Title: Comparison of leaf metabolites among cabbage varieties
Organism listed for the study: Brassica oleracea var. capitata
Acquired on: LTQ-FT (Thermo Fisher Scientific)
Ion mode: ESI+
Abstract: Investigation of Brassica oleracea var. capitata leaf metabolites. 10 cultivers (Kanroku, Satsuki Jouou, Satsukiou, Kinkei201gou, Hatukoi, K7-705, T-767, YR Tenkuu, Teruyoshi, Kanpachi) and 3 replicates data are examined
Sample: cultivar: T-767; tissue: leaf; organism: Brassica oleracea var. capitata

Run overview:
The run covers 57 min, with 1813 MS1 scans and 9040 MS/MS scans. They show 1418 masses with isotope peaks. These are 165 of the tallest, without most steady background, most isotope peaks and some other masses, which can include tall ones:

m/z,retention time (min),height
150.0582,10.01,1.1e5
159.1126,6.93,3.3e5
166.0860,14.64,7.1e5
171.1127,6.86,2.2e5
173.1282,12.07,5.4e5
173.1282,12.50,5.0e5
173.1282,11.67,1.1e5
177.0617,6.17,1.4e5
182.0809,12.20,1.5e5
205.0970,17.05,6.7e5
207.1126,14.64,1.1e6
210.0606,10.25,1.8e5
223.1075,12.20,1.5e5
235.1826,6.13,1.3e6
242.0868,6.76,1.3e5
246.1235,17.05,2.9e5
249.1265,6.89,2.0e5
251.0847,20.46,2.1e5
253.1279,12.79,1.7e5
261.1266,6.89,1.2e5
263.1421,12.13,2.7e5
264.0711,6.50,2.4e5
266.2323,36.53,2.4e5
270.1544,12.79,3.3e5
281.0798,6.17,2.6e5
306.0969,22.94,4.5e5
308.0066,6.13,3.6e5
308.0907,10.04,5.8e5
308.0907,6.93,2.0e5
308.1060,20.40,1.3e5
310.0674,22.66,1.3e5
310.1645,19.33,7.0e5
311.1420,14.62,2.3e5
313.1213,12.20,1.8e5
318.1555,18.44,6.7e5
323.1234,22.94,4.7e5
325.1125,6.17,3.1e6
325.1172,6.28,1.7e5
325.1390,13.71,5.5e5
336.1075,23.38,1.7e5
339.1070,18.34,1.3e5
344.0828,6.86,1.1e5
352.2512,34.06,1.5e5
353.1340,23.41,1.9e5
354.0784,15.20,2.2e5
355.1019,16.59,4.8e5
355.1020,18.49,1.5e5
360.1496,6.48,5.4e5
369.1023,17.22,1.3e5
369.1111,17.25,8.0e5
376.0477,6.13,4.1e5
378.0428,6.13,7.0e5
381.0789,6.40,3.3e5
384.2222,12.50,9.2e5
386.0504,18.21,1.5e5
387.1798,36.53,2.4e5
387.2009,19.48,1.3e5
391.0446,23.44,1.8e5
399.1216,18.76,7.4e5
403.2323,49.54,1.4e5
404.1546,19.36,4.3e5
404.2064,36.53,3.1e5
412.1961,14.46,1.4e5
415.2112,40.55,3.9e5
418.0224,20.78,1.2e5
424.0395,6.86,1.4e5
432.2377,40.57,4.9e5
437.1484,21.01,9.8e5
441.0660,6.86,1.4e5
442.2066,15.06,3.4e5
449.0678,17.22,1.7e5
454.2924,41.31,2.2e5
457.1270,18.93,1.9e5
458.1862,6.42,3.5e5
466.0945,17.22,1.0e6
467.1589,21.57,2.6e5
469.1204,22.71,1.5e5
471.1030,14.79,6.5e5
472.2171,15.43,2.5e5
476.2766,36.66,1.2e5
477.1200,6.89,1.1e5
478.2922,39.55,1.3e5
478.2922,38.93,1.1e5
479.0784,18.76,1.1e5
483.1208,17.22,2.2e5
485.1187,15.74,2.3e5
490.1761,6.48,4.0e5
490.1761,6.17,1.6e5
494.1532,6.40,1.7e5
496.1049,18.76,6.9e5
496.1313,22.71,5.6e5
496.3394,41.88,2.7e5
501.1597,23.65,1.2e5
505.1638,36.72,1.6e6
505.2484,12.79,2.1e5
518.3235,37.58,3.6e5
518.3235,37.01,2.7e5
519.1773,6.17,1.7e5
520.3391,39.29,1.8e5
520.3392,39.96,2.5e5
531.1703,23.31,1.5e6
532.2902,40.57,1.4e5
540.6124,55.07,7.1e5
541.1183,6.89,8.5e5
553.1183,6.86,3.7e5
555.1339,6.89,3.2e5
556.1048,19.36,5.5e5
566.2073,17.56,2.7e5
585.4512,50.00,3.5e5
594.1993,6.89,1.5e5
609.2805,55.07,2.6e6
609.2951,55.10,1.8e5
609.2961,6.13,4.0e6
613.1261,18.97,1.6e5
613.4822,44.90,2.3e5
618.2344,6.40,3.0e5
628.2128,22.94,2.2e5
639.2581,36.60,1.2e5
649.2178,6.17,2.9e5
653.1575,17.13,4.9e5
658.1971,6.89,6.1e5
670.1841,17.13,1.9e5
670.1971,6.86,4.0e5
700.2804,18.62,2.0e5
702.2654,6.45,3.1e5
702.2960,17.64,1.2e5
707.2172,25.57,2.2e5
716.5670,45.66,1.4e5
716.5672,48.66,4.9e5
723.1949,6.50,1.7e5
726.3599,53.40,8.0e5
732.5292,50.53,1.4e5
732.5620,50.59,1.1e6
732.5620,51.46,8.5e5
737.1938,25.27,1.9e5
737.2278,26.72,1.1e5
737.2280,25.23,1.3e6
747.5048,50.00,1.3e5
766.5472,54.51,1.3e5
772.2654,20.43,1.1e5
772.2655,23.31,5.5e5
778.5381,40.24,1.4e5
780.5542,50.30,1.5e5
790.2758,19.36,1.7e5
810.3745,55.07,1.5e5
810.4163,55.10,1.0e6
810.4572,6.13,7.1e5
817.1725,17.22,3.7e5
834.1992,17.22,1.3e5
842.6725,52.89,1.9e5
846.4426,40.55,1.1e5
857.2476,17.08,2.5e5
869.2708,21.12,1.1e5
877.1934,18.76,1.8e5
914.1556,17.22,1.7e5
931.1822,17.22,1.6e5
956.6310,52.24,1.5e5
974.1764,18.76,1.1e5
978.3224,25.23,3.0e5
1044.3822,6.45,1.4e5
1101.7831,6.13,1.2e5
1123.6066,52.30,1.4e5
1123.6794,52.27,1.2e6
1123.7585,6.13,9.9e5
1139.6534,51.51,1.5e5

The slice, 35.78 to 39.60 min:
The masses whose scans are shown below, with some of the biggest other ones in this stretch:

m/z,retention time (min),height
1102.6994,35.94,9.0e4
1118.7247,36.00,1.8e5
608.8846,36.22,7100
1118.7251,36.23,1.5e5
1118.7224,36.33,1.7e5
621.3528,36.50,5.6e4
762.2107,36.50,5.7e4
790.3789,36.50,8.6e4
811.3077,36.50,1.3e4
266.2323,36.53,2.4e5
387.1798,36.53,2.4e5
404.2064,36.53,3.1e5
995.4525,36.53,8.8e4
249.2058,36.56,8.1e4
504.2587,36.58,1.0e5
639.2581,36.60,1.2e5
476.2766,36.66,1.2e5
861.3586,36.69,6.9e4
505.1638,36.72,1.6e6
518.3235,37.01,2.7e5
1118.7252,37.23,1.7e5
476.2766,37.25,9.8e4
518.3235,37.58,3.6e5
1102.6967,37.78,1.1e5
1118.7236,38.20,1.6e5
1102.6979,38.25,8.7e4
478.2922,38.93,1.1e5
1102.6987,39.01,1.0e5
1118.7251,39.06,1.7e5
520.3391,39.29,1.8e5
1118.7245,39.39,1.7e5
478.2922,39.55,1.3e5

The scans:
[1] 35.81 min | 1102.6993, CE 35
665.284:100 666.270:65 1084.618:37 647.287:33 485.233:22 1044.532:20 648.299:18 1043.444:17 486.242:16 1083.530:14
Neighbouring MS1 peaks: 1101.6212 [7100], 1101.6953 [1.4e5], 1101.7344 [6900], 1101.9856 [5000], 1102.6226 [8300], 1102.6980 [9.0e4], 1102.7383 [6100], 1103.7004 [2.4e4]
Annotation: [M+H]+ of C60H92N8O11; a weak lead is Aureobasidin A, CCC(C)C1NC(=O)C2CCCN2C(=O)C(Cc2ccccc2)N(C)C(=O)C(Cc2ccccc2)NC(=O)C(C(C)C)N(C)C(=O)C(C(C)CC)OC(=O)C(C(C)(C)O)N(C)C(=O)C(CC(C)C)NC(=O)C(C(C)C)N(C)C1=O or something close to it. What was isolated is the M+1 isotope of that ion. Confidence 0.51.

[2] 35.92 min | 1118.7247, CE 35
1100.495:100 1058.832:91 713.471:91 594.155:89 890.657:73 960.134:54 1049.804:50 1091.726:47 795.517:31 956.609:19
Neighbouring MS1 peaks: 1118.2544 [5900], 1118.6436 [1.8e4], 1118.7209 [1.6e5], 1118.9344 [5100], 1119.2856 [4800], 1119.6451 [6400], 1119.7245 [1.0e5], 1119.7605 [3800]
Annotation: Best ion formula, uncertain: C60H96N9O11+. Another ion of the same compound would help confirm this. Some main peaks are unassigned, so the spectrum may be mixed.

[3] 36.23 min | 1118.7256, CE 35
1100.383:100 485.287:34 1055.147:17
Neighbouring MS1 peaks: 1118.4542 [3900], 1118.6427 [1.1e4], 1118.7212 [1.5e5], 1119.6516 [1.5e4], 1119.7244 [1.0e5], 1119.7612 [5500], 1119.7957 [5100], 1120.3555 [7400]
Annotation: Best ion formula, uncertain: C60H96N9O11+. Another ion of the same compound would help confirm this. Some main peaks are unassigned, so the spectrum may be mixed.

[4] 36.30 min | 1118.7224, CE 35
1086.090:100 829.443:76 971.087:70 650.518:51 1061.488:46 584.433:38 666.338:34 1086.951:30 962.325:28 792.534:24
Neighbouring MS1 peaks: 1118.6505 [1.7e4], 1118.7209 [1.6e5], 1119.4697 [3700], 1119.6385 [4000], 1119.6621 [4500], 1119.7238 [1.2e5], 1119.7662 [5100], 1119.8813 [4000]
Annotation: Best ion formula, uncertain: C60H96N9O11+. Another ion of the same compound would help confirm this. Some main peaks are unassigned, so the spectrum may be mixed.

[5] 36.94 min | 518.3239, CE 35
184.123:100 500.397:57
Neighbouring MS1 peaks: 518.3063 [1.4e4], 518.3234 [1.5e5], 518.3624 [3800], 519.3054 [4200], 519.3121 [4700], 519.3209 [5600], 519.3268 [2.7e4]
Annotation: A weak lead: LPC 18:3, C26H48NO7P, [M+H]+. A better scan would help confirm this. Confidence 0.66.

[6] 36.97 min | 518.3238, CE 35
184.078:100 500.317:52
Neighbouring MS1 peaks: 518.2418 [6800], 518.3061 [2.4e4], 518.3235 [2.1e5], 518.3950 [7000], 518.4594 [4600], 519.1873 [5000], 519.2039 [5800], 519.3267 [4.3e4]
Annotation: Best ion formula, uncertain: C26H49NO7P+. A better scan would help confirm this. Some main peaks are unassigned, so the spectrum may be mixed.

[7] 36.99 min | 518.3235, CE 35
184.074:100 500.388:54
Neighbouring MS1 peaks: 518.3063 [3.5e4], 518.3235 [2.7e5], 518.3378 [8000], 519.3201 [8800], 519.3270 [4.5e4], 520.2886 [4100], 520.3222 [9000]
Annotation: A weak lead: LPC 18:3, C26H48NO7P, [M+H]+. A better scan would help confirm this. Confidence 0.66.
Peak formulas, by exact mass:
  184.074 = C5H15NO4P+

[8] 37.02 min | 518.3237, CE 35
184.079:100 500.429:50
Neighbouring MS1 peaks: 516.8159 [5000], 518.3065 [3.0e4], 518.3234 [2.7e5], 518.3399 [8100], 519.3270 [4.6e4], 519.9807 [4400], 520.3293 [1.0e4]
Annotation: Best ion formula, uncertain: C26H49NO7P+. A better scan would help confirm this. Some main peaks are unassigned, so the spectrum may be mixed.

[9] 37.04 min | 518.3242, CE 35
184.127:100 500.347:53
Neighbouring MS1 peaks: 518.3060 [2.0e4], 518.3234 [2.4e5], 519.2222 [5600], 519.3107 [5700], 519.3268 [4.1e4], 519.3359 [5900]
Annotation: A weak lead: LPC 18:3, C26H48NO7P, [M+H]+. A better scan would help confirm this. Confidence 0.66.

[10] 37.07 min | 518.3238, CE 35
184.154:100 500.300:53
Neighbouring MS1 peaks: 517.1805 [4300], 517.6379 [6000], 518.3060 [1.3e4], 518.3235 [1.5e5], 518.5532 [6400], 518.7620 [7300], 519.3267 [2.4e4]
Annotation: Best ion formula, uncertain: C26H49NO7P+. A better scan would help confirm this. Some main peaks are unassigned, so the spectrum may be mixed.

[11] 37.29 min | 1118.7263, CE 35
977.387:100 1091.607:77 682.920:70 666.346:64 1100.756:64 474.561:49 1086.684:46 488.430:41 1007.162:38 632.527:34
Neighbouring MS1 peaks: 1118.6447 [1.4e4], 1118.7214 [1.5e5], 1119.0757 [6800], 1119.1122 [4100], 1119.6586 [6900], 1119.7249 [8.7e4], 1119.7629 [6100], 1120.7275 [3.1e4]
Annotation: Best ion formula, uncertain: C60H96N9O11+. Another ion of the same compound would help confirm this. Some main peaks are unassigned, so the spectrum may be mixed.

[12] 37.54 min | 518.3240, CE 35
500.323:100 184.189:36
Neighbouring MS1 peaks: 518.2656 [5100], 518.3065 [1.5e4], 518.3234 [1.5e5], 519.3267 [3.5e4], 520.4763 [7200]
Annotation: Best ion formula, uncertain: C26H49NO7P+. A better scan would help confirm this. Some main peaks are unassigned, so the spectrum may be mixed.

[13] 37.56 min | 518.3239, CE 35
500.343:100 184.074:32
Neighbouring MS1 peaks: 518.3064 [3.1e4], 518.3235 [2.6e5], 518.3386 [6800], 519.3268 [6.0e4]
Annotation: Best ion formula, uncertain: C26H49NO7P+. Some main peaks are unassigned, so the spectrum may be mixed.

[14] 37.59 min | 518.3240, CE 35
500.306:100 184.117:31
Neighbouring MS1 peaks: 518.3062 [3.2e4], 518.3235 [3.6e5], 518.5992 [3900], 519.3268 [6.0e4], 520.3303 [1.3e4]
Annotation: Best ion formula, uncertain: C26H49NO7P+. A better scan would help confirm this.

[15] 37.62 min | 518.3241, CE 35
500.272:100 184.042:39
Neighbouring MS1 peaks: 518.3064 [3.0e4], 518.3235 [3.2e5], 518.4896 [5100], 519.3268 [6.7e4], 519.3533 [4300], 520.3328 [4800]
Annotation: Composition C26H49NO7P+; not identified further. A better scan would help confirm this. Some main peaks are unassigned, so the spectrum may be mixed.

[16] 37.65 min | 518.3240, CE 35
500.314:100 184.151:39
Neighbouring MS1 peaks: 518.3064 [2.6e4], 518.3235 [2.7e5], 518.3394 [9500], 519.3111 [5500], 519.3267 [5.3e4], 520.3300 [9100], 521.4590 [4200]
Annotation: Best ion formula, uncertain: C26H49NO7P+. A better scan would help confirm this. Confidence 0.69.
Peak formulas, by exact mass:
  500.314 = C26H47NO6P+ loss of H2O

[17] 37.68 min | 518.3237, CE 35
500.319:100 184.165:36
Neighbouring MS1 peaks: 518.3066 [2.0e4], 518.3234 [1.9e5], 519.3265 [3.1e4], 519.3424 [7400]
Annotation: Best ion formula, uncertain: C26H49NO7P+. A better scan would help confirm this. Confidence 0.69.
Peak formulas, by exact mass:
  500.319 = C26H47NO6P+ loss of H2O

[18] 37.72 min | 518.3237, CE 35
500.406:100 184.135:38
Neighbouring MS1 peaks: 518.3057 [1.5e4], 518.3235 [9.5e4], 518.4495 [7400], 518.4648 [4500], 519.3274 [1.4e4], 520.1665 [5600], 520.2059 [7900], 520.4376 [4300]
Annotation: Composition C26H49NO7P+; not identified further. A better scan would help confirm this. Some main peaks are unassigned, so the spectrum may be mixed.

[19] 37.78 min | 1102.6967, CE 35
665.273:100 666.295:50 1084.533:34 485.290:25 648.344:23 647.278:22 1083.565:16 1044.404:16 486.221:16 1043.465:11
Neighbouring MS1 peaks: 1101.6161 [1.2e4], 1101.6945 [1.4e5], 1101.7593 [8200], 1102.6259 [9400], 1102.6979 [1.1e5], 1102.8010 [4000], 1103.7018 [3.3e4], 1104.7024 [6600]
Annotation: [M+H]+ of C60H92N8O11; a weak lead is Aureobasidin A, CCC(C)C1NC(=O)C2CCCN2C(=O)C(Cc2ccccc2)N(C)C(=O)C(Cc2ccccc2)NC(=O)C(C(C)C)N(C)C(=O)C(C(C)CC)OC(=O)C(C(C)(C)O)N(C)C(=O)C(CC(C)C)NC(=O)C(C(C)C)N(C)C1=O or something close to it. What was isolated is the M+1 isotope of that ion. Confidence 0.52.

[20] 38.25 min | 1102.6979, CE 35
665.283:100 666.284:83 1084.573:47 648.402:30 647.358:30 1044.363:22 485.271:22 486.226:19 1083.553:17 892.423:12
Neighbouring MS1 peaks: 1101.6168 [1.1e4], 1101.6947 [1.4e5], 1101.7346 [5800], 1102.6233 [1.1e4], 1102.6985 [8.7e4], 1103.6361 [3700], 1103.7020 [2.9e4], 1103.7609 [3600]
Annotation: [M+H]+ of C60H92N8O11; a weak lead is Aureobasidin A, CCC(C)C1NC(=O)C2CCCN2C(=O)C(Cc2ccccc2)N(C)C(=O)C(Cc2ccccc2)NC(=O)C(C(C)C)N(C)C(=O)C(C(C)CC)OC(=O)C(C(C)(C)O)N(C)C(=O)C(CC(C)C)NC(=O)C(C(C)C)N(C)C1=O or something close to it. What was isolated is the M+1 isotope of that ion. Confidence 0.52.

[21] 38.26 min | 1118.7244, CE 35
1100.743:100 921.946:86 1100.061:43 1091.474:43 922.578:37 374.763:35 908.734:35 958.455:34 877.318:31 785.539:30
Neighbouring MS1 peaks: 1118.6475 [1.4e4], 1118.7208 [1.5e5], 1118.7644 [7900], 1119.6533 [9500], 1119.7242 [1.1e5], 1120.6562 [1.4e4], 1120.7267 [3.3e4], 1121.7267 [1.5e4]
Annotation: Best ion formula, uncertain: C60H96N9O11+. Another ion of the same compound would help confirm this. Some main peaks are unassigned, so the spectrum may be mixed.

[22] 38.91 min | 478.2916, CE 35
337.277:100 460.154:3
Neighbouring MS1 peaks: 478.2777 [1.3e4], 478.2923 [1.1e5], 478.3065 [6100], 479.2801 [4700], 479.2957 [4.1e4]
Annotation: A weak lead: LPE 18:2, C23H44NO7P, [M+H]+. A better scan would help confirm this. Confidence 0.67.

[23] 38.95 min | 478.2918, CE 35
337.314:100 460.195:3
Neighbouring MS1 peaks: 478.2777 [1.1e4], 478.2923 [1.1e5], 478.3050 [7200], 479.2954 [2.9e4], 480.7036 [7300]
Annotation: Best ion formula, uncertain: C23H45NO7P+. A better scan would help confirm this. Some main peaks are unassigned, so the spectrum may be mixed.

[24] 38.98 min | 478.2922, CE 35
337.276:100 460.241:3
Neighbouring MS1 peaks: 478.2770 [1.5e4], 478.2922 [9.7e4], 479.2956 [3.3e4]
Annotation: Best ion formula, uncertain: C23H45NO7P+. A better scan would help confirm this. Confidence 0.70.
Peak formulas, by exact mass:
  337.276 = C21H37O3+

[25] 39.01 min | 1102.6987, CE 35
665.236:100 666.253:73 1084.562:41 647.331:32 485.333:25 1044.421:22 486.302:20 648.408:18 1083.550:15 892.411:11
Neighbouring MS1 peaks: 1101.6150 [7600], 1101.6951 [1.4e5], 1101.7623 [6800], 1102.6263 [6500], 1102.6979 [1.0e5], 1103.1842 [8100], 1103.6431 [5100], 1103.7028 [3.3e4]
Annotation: [M+H]+ of C60H92N8O11; a weak lead is Aureobasidin A, CCC(C)C1NC(=O)C2CCCN2C(=O)C(Cc2ccccc2)N(C)C(=O)C(Cc2ccccc2)NC(=O)C(C(C)C)N(C)C(=O)C(C(C)CC)OC(=O)C(C(C)(C)O)N(C)C(=O)C(CC(C)C)NC(=O)C(C(C)C)N(C)C1=O or something close to it. What was isolated is the M+1 isotope of that ion. Confidence 0.52.

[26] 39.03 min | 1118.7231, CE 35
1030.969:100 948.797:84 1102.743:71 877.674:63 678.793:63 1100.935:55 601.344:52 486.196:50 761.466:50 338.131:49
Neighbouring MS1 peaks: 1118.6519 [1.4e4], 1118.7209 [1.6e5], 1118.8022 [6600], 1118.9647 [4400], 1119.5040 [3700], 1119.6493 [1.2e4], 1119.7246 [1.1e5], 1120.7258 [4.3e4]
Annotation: Best ion formula, uncertain: C60H96N9O11+. Another ion of the same compound would help confirm this. Some main peaks are unassigned, so the spectrum may be mixed.

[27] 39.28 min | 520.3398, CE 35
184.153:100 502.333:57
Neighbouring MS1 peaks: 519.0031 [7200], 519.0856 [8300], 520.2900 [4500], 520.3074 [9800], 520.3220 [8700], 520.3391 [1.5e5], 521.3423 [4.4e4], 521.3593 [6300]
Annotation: Best ion formula, uncertain: C26H51NO7P+. A better scan would help confirm this. Some main peaks are unassigned, so the spectrum may be mixed.

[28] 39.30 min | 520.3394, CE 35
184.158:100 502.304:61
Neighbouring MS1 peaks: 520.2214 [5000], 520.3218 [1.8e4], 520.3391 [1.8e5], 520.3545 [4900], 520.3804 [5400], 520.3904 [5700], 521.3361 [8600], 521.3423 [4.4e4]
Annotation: Best ion formula, uncertain: C26H51NO7P+. A better scan would help confirm this. Some main peaks are unassigned, so the spectrum may be mixed.

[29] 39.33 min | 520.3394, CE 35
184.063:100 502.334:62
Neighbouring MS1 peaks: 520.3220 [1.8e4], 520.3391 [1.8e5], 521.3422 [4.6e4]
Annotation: A weak lead: LPC 18:2, C26H50NO7P, [M+H]+. A better scan would help confirm this. Confidence 0.67.
Peak formulas, by exact mass:
  502.334 = C26H49NO6P+ loss of H2O

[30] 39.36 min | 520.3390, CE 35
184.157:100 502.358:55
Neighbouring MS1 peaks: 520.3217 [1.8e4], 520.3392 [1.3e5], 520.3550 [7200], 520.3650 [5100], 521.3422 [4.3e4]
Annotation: Best ion formula, uncertain: C26H51NO7P+. A better scan would help confirm this. Some main peaks are unassigned, so the spectrum may be mixed.

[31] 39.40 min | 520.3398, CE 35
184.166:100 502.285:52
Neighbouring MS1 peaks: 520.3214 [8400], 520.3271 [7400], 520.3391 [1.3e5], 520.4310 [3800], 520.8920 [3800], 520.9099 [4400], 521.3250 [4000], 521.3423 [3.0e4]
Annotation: Best ion formula, uncertain: C26H51NO7P+. A better scan would help confirm this. Some main peaks are unassigned, so the spectrum may be mixed.

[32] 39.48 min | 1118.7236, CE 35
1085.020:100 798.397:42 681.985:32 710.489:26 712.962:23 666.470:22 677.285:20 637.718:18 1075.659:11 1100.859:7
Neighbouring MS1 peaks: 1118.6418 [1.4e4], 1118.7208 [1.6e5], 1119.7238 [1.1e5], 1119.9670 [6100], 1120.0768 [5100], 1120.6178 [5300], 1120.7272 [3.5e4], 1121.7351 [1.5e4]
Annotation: Best ion formula, uncertain: C60H96N9O11+. Another ion of the same compound would help confirm this. Some main peaks are unassigned, so the spectrum may be mixed.

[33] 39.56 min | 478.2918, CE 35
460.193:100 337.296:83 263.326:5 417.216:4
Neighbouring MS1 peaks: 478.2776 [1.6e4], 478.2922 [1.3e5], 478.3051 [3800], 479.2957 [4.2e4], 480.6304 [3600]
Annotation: Best ion formula, uncertain: C23H45NO7P+. A better scan would help confirm this. Some main peaks are unassigned, so the spectrum may be mixed.

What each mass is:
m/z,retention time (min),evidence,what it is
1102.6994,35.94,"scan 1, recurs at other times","perhaps an isotope peak of C60H93N8O11+ (perhaps background, or a peak's tail)"
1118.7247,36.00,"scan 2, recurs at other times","tentatively C60H96N9O11+ (the spectrum may be mixed) (perhaps background, or a peak's tail)"
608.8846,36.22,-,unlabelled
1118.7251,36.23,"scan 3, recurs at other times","tentatively C60H96N9O11+ (the spectrum may be mixed) (perhaps background, or a peak's tail)"
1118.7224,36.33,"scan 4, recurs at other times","tentatively C60H96N9O11+ (the spectrum may be mixed) (perhaps background, or a peak's tail)"
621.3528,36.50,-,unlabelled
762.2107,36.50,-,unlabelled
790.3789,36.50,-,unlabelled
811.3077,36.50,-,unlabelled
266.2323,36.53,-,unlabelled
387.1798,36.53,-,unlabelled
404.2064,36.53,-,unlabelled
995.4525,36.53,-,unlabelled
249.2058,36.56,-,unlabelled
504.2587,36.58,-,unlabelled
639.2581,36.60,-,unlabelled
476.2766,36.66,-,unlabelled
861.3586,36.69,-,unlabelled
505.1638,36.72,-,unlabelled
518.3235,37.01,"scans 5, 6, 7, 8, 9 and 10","tentatively LPC 18:3, C26H48NO7P [M+H]+"
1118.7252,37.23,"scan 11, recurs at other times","tentatively C60H96N9O11+ (the spectrum may be mixed) (perhaps background, or a peak's tail)"
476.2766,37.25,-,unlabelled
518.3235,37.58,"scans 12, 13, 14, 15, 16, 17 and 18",tentatively C26H49NO7P+ (the spectrum may be mixed)
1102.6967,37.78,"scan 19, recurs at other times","perhaps an isotope peak of C60H93N8O11+ (perhaps background, or a peak's tail)"
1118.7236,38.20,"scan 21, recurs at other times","tentatively C60H96N9O11+ (the spectrum may be mixed) (perhaps background, or a peak's tail)"
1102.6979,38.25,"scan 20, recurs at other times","perhaps an isotope peak of C60H93N8O11+ (perhaps background, or a peak's tail)"
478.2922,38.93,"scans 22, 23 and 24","tentatively LPE 18:2, C23H44NO7P [M+H]+"
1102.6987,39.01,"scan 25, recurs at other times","perhaps an isotope peak of C60H93N8O11+ (perhaps background, or a peak's tail)"
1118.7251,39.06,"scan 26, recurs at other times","tentatively C60H96N9O11+ (the spectrum may be mixed) (perhaps background, or a peak's tail)"
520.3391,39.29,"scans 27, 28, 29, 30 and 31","tentatively LPC 18:2, C26H50NO7P [M+H]+"
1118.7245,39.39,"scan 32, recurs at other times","tentatively C60H96N9O11+ (the spectrum may be mixed) (perhaps background, or a peak's tail)"
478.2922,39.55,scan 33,tentatively C23H45NO7P+ (the spectrum may be mixed)